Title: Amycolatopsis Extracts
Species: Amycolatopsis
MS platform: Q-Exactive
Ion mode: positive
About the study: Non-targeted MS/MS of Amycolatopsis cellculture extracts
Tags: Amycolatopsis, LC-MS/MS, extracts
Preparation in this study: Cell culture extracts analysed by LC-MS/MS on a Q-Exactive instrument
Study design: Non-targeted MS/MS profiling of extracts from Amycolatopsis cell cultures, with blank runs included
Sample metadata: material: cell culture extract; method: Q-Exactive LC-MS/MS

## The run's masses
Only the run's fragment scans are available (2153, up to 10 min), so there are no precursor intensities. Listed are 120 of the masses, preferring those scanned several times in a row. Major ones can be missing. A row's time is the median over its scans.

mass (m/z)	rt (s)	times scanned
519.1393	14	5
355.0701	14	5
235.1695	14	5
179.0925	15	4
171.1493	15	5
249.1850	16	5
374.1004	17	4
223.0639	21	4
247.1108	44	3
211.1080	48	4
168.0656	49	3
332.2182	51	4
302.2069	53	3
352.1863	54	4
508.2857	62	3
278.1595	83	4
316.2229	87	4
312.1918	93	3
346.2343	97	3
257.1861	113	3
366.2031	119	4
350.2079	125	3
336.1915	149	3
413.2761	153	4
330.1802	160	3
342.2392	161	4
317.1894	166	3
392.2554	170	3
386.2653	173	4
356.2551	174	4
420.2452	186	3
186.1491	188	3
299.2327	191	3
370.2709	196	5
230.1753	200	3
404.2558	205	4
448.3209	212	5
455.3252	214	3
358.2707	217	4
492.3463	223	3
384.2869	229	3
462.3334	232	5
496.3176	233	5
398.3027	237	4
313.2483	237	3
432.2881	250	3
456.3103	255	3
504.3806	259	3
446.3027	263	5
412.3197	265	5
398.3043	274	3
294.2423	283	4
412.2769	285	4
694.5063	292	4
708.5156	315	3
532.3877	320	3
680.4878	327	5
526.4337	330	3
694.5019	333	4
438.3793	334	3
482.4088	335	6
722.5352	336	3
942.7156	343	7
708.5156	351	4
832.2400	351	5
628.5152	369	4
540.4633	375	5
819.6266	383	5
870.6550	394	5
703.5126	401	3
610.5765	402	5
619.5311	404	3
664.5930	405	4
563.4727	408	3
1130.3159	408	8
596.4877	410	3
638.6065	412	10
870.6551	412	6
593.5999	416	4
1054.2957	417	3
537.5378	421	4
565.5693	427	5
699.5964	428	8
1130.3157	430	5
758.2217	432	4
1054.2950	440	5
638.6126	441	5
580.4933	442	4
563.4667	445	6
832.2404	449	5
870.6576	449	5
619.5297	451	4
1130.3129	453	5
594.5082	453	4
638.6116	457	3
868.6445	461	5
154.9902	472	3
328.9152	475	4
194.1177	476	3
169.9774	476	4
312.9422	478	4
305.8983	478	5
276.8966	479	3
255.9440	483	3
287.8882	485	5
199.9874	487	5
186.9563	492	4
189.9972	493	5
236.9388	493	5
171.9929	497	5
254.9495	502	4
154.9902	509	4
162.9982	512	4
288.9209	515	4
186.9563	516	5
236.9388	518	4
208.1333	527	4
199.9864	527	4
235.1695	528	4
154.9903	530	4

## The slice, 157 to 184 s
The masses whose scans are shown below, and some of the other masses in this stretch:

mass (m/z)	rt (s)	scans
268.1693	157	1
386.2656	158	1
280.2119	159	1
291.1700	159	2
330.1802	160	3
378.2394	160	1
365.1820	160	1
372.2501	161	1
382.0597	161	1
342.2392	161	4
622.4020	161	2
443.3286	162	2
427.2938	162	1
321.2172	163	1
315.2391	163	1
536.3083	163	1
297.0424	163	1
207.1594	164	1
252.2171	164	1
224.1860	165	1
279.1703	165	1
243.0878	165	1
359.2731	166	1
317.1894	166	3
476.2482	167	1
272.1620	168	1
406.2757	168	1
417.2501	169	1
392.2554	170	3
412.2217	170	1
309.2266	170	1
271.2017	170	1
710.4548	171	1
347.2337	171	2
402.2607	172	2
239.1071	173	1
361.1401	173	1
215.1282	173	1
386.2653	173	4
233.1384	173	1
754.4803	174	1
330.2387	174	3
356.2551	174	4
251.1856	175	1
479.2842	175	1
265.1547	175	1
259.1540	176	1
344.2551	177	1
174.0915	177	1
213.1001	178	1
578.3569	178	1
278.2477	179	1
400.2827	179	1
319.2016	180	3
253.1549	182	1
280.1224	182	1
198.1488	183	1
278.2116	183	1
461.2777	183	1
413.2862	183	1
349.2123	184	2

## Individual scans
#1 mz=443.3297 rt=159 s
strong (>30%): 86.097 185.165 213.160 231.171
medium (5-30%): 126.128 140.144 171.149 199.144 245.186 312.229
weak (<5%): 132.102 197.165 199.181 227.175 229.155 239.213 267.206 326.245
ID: Small ions: 171.149 C9H19N2O+, 140.144 C9H18N+, 126.128 C8H16N+, 86.097 C5H12N+. Candidate ion formulas, none certain: C24H47N2O3S+ 0.30.

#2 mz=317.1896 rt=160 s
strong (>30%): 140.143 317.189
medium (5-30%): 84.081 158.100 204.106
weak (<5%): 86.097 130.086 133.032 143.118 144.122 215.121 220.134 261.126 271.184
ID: Likely formula C15H28N2O3S ([M+H]+, ion C15H29N2O3S+).
Peaks: 84.081: C5H10N+ | 140.143: C9H18N+ | 158.100: C8H16NS+ | 204.106: C9H18NO2S+ | 317.189: precursor

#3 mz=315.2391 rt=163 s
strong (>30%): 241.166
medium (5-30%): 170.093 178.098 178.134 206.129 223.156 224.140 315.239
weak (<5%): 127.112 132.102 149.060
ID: Candidate ion formulas, none certain: C15H31N4O3+ 0.50. Top candidate: [M+H]+ of C15H30N4O3. Under C15H31N4O3+: assigned ions: 241.166 C11H21N4O2+, 170.093 C7H12N3O2+.

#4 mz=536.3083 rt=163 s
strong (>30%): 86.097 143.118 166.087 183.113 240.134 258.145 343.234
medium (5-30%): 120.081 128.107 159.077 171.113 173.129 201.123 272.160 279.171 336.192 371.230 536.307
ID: Likely formula C26H41N5O7 ([M+H]+, ion C26H42N5O7+).
Peaks: 86.097: C5H12N+ | 120.081: C8H10N+ | 128.107: C7H14NO+ | 143.118: C7H15N2O+ | 159.077: C6H11N2O3+ | 166.087: C9H12NO2+ | 171.113: C8H15N2O2+ | 173.129: C8H17N2O2+ | 183.113: C9H15N2O2+ | 201.123: C9H17N2O3+ | 240.134: C11H18N3O3+ | 258.145: C11H20N3O4+ | 272.160: C12H22N3O4+ | 279.171: C15H23N2O3+ | 336.192: C17H26N3O4+ | 343.234: C16H31N4O4+ | 371.230: C17H31N4O5+ | 536.307: precursor

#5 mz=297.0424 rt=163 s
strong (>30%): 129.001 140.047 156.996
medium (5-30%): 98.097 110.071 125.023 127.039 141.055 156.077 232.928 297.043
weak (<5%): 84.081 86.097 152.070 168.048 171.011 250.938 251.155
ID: Small ions: 141.055 C7H9O3+, 127.039 C6H7O3+.

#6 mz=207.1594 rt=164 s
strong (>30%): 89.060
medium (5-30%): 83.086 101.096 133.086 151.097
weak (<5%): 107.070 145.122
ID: Ion formula C10H23O4+; adduct and structure open. Likely class: Organooxygen compounds.
Peaks: 83.086: C6H11+ | 89.060: C4H9O2+ | 101.096: C6H13O+ | 133.086: C6H13O3+ | 151.097: C6H15O4+

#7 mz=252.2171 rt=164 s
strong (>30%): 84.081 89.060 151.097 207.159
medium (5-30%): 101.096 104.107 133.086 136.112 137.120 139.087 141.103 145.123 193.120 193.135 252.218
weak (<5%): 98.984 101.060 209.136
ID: Ion formula C12H30NO4+; adduct and structure open. Likely class: Organooxygen compounds.
Peaks: 89.060: C4H9O2+ | 101.096: C6H13O+ | 133.086: C6H13O3+ | 151.097: C6H15O4+ | 207.159: C10H23O4+ | 252.218: precursor

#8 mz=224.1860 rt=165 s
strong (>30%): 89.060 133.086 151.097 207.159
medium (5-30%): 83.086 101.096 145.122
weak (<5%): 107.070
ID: Best structure, with high confidence: Triethylene glycol monobutyl ether, CCCCOCCOCCOCCO (C10H22O4, [M+NH4]+).
Peaks: 83.086: C6H11+ | 89.060: C4H9O2+ (*CCOCCO) | 101.096: C6H13O+ (*CCOCCCC) | 107.070: C4H11O3+ (*OCCOCCO) | 145.122: C8H17O2+ (*CCOCCOCCCC) | 151.097: C6H15O4+ (*OCCOCCOCCO) | 207.159: C10H23O4+
Ranked candidates for C10H22O4 [M+NH4]+: Triethylene glycol monobutyl ether, CCCCOCCOCCOCCO, p=0.96 | other, p=0.04

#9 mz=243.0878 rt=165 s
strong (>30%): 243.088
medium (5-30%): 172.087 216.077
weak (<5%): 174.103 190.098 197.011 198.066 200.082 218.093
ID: Neutral formula C12H10N4O2 ([M+H]+); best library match lumichrome, SMILES Cc1cc2nc3[nH]c(=O)[nH]c(=O)c3nc2cc1C. Isomers are not excluded.
Peaks: 172.087: C10H10N3+ | 198.066: C11H8N3O+ | 200.082: C11H10N3O+ | 216.077: C11H10N3O2+ | 243.088: precursor

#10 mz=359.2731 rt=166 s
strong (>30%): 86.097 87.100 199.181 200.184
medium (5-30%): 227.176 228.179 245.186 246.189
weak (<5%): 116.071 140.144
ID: Likely formula C18H35N3O4 ([M+H]+, ion C18H36N3O4+). The selected precursor is its M+1 isotope peak.

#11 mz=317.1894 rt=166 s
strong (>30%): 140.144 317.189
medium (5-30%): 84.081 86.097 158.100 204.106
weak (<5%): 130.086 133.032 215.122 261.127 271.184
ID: Likely formula C15H28N2O3S ([M+H]+, ion C15H29N2O3S+).
Peaks: 84.081: C5H10N+ | 86.097: C5H12N+ | 140.144: C9H18N+ | 158.100: C8H16NS+ | 204.106: C9H18NO2S+ | 317.189: precursor

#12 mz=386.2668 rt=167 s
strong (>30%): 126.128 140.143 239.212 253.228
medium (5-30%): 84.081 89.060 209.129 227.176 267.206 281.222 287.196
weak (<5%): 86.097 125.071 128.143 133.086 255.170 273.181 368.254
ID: Likely formula C19H35N3O5 ([M+H]+, ion C19H36N3O5+).
Peaks: 84.081: C5H10N+ | 125.071: C6H9N2O+ | 126.128: C8H16N+ | 140.143: C9H18N+ | 209.129: C11H17N2O2+ | 227.176: C12H23N2O2+ | 239.212: C14H27N2O+ | 253.228: C15H29N2O+ | 267.206: C15H27N2O2+ | 281.222: C16H29N2O2+ | 287.196: C14H27N2O4+

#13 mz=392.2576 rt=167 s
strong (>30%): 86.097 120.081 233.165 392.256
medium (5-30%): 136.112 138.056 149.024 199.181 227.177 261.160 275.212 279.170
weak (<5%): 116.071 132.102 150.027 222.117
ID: Small ions: 138.056 C7H8NO2+, 136.112 C9H14N+, 120.081 C8H10N+, 86.097 C5H12N+.

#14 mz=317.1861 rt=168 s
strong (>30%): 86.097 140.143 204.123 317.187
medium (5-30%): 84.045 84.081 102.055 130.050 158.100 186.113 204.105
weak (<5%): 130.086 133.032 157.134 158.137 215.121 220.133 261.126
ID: Small ions: 140.143 C9H18N+, 130.050 C5H8NO3+, 102.055 C4H8NO2+, 86.097 C5H12N+, 84.081 C5H10N+, 84.045 C4H6NO+.

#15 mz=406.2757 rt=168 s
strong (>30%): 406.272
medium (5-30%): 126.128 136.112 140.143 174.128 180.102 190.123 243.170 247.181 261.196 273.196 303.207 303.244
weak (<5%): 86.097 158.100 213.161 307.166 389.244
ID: Small ions: 174.128 C12H16N+, 140.143 C9H18N+, 136.112 C9H14N+, 126.128 C8H16N+, 86.097 C5H12N+.

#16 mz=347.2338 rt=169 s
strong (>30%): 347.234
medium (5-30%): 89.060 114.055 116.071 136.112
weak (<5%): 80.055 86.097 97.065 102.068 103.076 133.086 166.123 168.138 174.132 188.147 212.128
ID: Ion formula C20H31N2O3+; adduct and structure open.
Peaks: 86.097: C5H12N+ | 97.065: C6H9O+ | 103.076: C5H11O2+ | 114.055: C5H8NO2+ | 116.071: C5H10NO2+ | 136.112: C9H14N+ | 166.123: C10H16NO+ | 212.128: C11H18NO3+ | 347.234: precursor

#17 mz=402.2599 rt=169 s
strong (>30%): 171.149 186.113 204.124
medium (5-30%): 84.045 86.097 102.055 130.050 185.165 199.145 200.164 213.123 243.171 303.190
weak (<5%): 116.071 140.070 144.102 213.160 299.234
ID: Likely formula C19H35N3O6 ([M+H]+, ion C19H36N3O6+).
Peaks: 84.045: C4H6NO+ | 86.097: C5H12N+ | 102.055: C4H8NO2+ | 130.050: C5H8NO3+ | 171.149: C9H19N2O+ | 185.165: C10H21N2O+ | 186.113: C9H16NO3+ | 199.145: C10H19N2O2+ | 200.164: C11H22NO2+ | 204.124: C9H18NO4+ | 213.123: C10H17N2O3+ | 243.171: C12H23N2O3+ | 299.234: C16H31N2O3+ | 303.190: C14H27N2O5+
Ranked candidates for C19H35N3O6 [M+H]+: CCOC(=O)C(C)NC(=O)C(CC(C)C)NC(=O)C(CC(=O)NO)CC(C)C, p=0.14 | CC(C)C(N)C(=O)NC(C(=O)NC(CC(C(=O)O)C(C)(C)C)C(=O)O)C(C)C, p=0.12 | other, p=0.74

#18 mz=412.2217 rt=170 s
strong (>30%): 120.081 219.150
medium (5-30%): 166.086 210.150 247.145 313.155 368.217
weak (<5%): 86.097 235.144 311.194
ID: Likely formula C23H29N3O4 ([M+H]+, ion C23H30N3O4+).
Peaks: 120.081: C8H10N+ | 166.086: C9H12NO2+ | 210.150: C12H20NO2+ | 219.150: C13H19N2O+ | 235.144: C13H19N2O2+ | 247.145: C14H19N2O2+ | 313.155: C18H21N2O3+
Ranked candidates for C23H29N3O4 [M+H]+: Val-Phe-Phe, CC(C)C(N)C(=O)NC(Cc1ccccc1)C(=O)NC(Cc1ccccc1)C(=O)O, p=0.22 | Phe-Val-Phe, CC(C)C(NC(=O)C(N)Cc1ccccc1)C(=O)NC(Cc1ccccc1)C(=O)O, p=0.07 | other, p=0.71

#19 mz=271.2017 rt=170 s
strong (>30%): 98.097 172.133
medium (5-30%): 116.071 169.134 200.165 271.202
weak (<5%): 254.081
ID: Best ion formula, uncertain: C14H27N2O3+.
Peaks: 98.097: C6H12N+ | 116.071: C5H10NO2+ | 169.134: C9H17N2O+ | 172.133: C9H18NO2+ | 200.165: C11H22NO2+ | 271.202: precursor

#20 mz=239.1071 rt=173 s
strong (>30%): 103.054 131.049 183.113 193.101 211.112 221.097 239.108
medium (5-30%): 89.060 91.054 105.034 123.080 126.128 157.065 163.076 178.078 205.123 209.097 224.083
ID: Ion formula C16H15O2+; adduct and structure open.
Peaks: 91.054: C7H7+ | 103.054: C8H7+ | 105.034: C7H5O+ | 123.080: C8H11O+ | 131.049: C9H7O+ | 157.065: C11H9O+ | 163.076: C10H11O2+ | 178.078: C14H10+• | 193.101: C15H13+ | 209.097: C15H13O+ | 211.112: C15H15O+ | 221.097: C16H13O+ | 224.083: C15H12O2+• | 239.108: precursor

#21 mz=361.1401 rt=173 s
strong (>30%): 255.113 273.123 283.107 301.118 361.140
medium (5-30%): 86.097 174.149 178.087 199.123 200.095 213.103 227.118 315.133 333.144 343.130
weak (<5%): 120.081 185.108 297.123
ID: Likely formula C18H20N2O6 ([M+H]+, ion C18H21N2O6+).
Peaks: 86.097: C5H12N+ | 178.087: C10H12NO2+ | 199.123: C13H15N2+ | 213.103: C13H13N2O+ | 227.118: C14H15N2O+ | 255.113: C15H15N2O2+ | 273.123: C15H17N2O3+ | 283.107: C16H15N2O3+ | 301.118: C16H17N2O4+ | 315.133: C17H19N2O4+ | 333.144: C17H21N2O5+ | 343.130: C18H19N2O5+ | 361.140: precursor
Ranked candidates for C18H20N2O6 [M+H]+: CC1=C(CCC(=O)O)C(=Cc2[nH]c(C=O)c(C)c2CCC(=O)O)NC1=O (in silico), p=0.09 | Cc1c(-c2[nH]c(C=O)c(CCC(=O)O)c2C)[nH]c(C=O)c1CCC(=O)O (in silico), p=0.03 | Cc1c(C=O)[nH]c(-c2[nH]c(C=O)c(C)c2CCC(=O)O)c1CCC(=O)O (in silico), p=0.03 | other, p=0.85

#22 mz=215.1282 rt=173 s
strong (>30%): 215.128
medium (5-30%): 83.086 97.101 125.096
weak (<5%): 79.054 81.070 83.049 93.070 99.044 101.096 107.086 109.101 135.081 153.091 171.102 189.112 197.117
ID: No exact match. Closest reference: Azelaic acid, O=C(O)CCCCCCCC(=O)O ([M+H]+ 189.1121), shifted by +26.0157 (+C2H2). Ion C11H19O4+, neutral C11H18O4. Probably C2H2 more (two carbons and a double bond); the site is not known. The scaffold is a hypothesis.
Peaks: 79.054: C6H7+ | 81.070: C6H9+ | 83.049: C5H7O+ | 83.086: C6H11+ | 93.070: C7H9+ | 97.101: C7H13+ | 99.044: C5H7O2+ | 101.096: C6H13O+ | 107.086: C8H11+ | 109.101: C8H13+ | 125.096: C8H13O+ | 135.081: C9H11O+ | 153.091: C9H13O2+ | 171.102: C9H15O3+ | 189.112: C9H17O4+ | 197.117: C11H17O3+ | 215.128: precursor

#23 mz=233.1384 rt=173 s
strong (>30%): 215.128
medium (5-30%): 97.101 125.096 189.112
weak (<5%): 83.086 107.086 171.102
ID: Likely formula C11H20O5 ([M+H]+, ion C11H21O5+).
Peaks: 83.086: C6H11+ | 97.101: C7H13+ | 125.096: C8H13O+ | 189.112: C9H17O4+ | 215.128: C11H19O4+
Ranked candidates for C11H20O5 [M+H]+: 9-(2-hydroxyethoxy)-9-oxononanoic acid, O=C(O)CCCCCCCC(=O)OCCO (in silico), p=0.19 | other, p=0.81

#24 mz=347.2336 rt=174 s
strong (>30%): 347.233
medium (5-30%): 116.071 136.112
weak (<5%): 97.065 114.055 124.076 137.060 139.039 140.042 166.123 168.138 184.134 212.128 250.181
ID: Ion formula C20H31N2O3+; adduct and structure open.
Peaks: 97.065: C6H9O+ | 114.055: C5H8NO2+ | 116.071: C5H10NO2+ | 124.076: C7H10NO+ | 136.112: C9H14N+ | 168.138: C10H18NO+ | 212.128: C11H18NO3+ | 250.181: C15H24NO2+ | 347.233: precursor

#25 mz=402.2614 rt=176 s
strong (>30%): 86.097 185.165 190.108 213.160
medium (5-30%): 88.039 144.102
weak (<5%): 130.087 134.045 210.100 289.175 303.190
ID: Likely formula C19H35N3O6 ([M+H]+, ion C19H36N3O6+). Likely class: Polypeptides.
Peaks: 86.097: C5H12N+ | 88.039: C3H6NO2+ | 144.102: C7H14NO2+ | 185.165: C10H21N2O+ | 190.108: C8H16NO4+ | 213.160: C11H21N2O2+

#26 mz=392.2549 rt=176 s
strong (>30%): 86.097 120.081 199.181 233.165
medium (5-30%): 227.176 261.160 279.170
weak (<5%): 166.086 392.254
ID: Likely formula C21H33N3O4 ([M+H]+, ion C21H34N3O4+). Likely class: Polypeptides.
Peaks: 86.097: C5H12N+ | 120.081: C8H10N+ | 166.086: C9H12NO2+ | 199.181: C11H23N2O+ | 227.176: C12H23N2O2+ | 233.165: C14H21N2O+ | 261.160: C15H21N2O2+ | 279.170: C15H23N2O3+ | 392.254: precursor
Ranked candidates for C21H33N3O4 [M+H]+: Leu-Leu-Phe, CC(C)CC(N)C(=O)NC(CC(C)C)C(=O)NC(Cc1ccccc1)C(=O)O, p=0.14 | Ile-Leu-Phe, CCC(C)C(N)C(=O)NC(CC(C)C)C(=O)NC(Cc1ccccc1)C(=O)O, p=0.05 | Ile-Ile-Phe, CCC(C)C(N)C(=O)NC(C(=O)NC(Cc1ccccc1)C(=O)O)C(C)CC, p=0.04 | Leu-Ile-Phe, CCC(C)C(NC(=O)C(N)CC(C)C)C(=O)NC(Cc1ccccc1)C(=O)O, p=0.03 | other, p=0.74

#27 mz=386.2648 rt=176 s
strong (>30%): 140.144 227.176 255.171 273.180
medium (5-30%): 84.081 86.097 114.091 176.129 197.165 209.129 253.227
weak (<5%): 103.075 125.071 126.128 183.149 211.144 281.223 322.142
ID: Likely formula C19H35N3O5 ([M+H]+, ion C19H36N3O5+).
Peaks: 84.081: C5H10N+ | 86.097: C5H12N+ | 114.091: C6H12NO+ | 140.144: C9H18N+ | 176.129: C8H18NO3+ | 197.165: C11H21N2O+ | 209.129: C11H17N2O2+ | 227.176: C12H23N2O2+ | 253.227: C15H29N2O+ | 255.171: C13H23N2O3+ | 273.180: C13H25N2O4+ | 281.223: C16H29N2O2+

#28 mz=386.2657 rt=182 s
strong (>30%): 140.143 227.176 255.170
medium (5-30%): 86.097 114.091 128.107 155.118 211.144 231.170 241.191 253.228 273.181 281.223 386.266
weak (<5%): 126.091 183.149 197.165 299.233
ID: Likely formula C19H35N3O5 ([M+H]+, ion C19H36N3O5+).
Peaks: 86.097: C5H12N+ | 114.091: C6H12NO+ | 128.107: C7H14NO+ | 140.143: C9H18N+ | 155.118: C8H15N2O+ | 183.149: C10H19N2O+ | 197.165: C11H21N2O+ | 211.144: C11H19N2O2+ | 227.176: C12H23N2O2+ | 231.170: C11H23N2O3+ | 241.191: C13H25N2O2+ | 253.228: C15H29N2O+ | 255.170: C13H23N2O3+ | 273.181: C13H25N2O4+ | 281.223: C16H29N2O2+ | 386.266: precursor

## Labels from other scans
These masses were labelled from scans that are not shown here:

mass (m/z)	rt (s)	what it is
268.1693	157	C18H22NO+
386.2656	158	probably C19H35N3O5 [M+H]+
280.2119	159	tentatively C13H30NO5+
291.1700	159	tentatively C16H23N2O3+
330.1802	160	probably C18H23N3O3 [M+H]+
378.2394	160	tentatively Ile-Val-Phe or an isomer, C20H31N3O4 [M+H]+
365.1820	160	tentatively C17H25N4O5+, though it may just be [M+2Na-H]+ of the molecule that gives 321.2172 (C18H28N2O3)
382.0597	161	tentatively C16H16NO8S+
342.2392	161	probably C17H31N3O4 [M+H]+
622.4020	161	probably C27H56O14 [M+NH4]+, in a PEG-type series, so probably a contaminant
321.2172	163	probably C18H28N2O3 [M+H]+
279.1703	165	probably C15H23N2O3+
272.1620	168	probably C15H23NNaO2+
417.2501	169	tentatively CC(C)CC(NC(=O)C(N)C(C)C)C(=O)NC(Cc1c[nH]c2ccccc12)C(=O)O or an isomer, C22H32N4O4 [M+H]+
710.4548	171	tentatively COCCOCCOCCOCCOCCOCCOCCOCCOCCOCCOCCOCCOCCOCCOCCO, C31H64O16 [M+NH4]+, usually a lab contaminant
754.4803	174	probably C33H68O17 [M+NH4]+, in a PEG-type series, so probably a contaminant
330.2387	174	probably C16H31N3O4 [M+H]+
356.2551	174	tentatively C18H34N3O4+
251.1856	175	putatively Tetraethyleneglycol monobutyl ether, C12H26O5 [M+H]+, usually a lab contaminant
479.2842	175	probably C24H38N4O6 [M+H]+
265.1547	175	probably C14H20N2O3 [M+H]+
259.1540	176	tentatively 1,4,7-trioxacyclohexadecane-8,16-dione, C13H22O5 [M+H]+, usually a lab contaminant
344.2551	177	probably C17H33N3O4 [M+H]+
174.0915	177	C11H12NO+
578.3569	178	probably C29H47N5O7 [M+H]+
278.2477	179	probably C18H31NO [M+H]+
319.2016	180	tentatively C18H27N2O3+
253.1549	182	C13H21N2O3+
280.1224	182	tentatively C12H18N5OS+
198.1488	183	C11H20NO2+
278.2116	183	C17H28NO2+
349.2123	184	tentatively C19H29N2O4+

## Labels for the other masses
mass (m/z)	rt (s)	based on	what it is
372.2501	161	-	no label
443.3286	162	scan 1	no label
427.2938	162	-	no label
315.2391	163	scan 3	no label
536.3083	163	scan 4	probably C26H41N5O7 [M+H]+
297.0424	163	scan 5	no label
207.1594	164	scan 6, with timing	probably [M+H]+ of the molecule that gives 224.1860 (Triethylene glycol monobutyl ether), usually a lab contaminant
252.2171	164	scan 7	C12H30NO4+
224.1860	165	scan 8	Triethylene glycol monobutyl ether, C10H22O4 [M+NH4]+, usually a lab contaminant
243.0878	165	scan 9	putatively lumichrome, C12H10N4O2 [M+H]+
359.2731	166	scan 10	perhaps an isotope peak of C18H36N3O4+
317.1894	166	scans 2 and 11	probably C15H28N2O3S [M+H]+
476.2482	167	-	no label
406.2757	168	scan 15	no label
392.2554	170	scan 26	probably C21H33N3O4 [M+H]+
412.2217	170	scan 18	probably C23H29N3O4 [M+H]+
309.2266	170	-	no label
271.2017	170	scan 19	tentatively C14H27N2O3+
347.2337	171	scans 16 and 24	C20H31N2O3+
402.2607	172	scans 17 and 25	probably C19H35N3O6 [M+H]+
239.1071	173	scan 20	C16H15O2+
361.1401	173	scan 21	probably C18H20N2O6 [M+H]+
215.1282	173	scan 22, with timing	probably [M+H-H2O]+ of the molecule that gives 233.1384 (C11H20O5)
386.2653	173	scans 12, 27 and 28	probably C19H35N3O5 [M+H]+
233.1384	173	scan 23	probably C11H20O5 [M+H]+
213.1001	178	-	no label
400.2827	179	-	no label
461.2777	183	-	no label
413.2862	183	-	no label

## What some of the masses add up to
- At 165 s, 2 masses probably come from one molecule, Triethylene glycol monobutyl ether (C10H22O4), usually a lab contaminant: 224.1860 [M+NH4]+ and 207.1594 [M+H]+.
- At 173 s, 2 masses probably come from one molecule, C11H20O5: 233.1384 [M+H]+ and 215.1282 [M+H-H2O]+.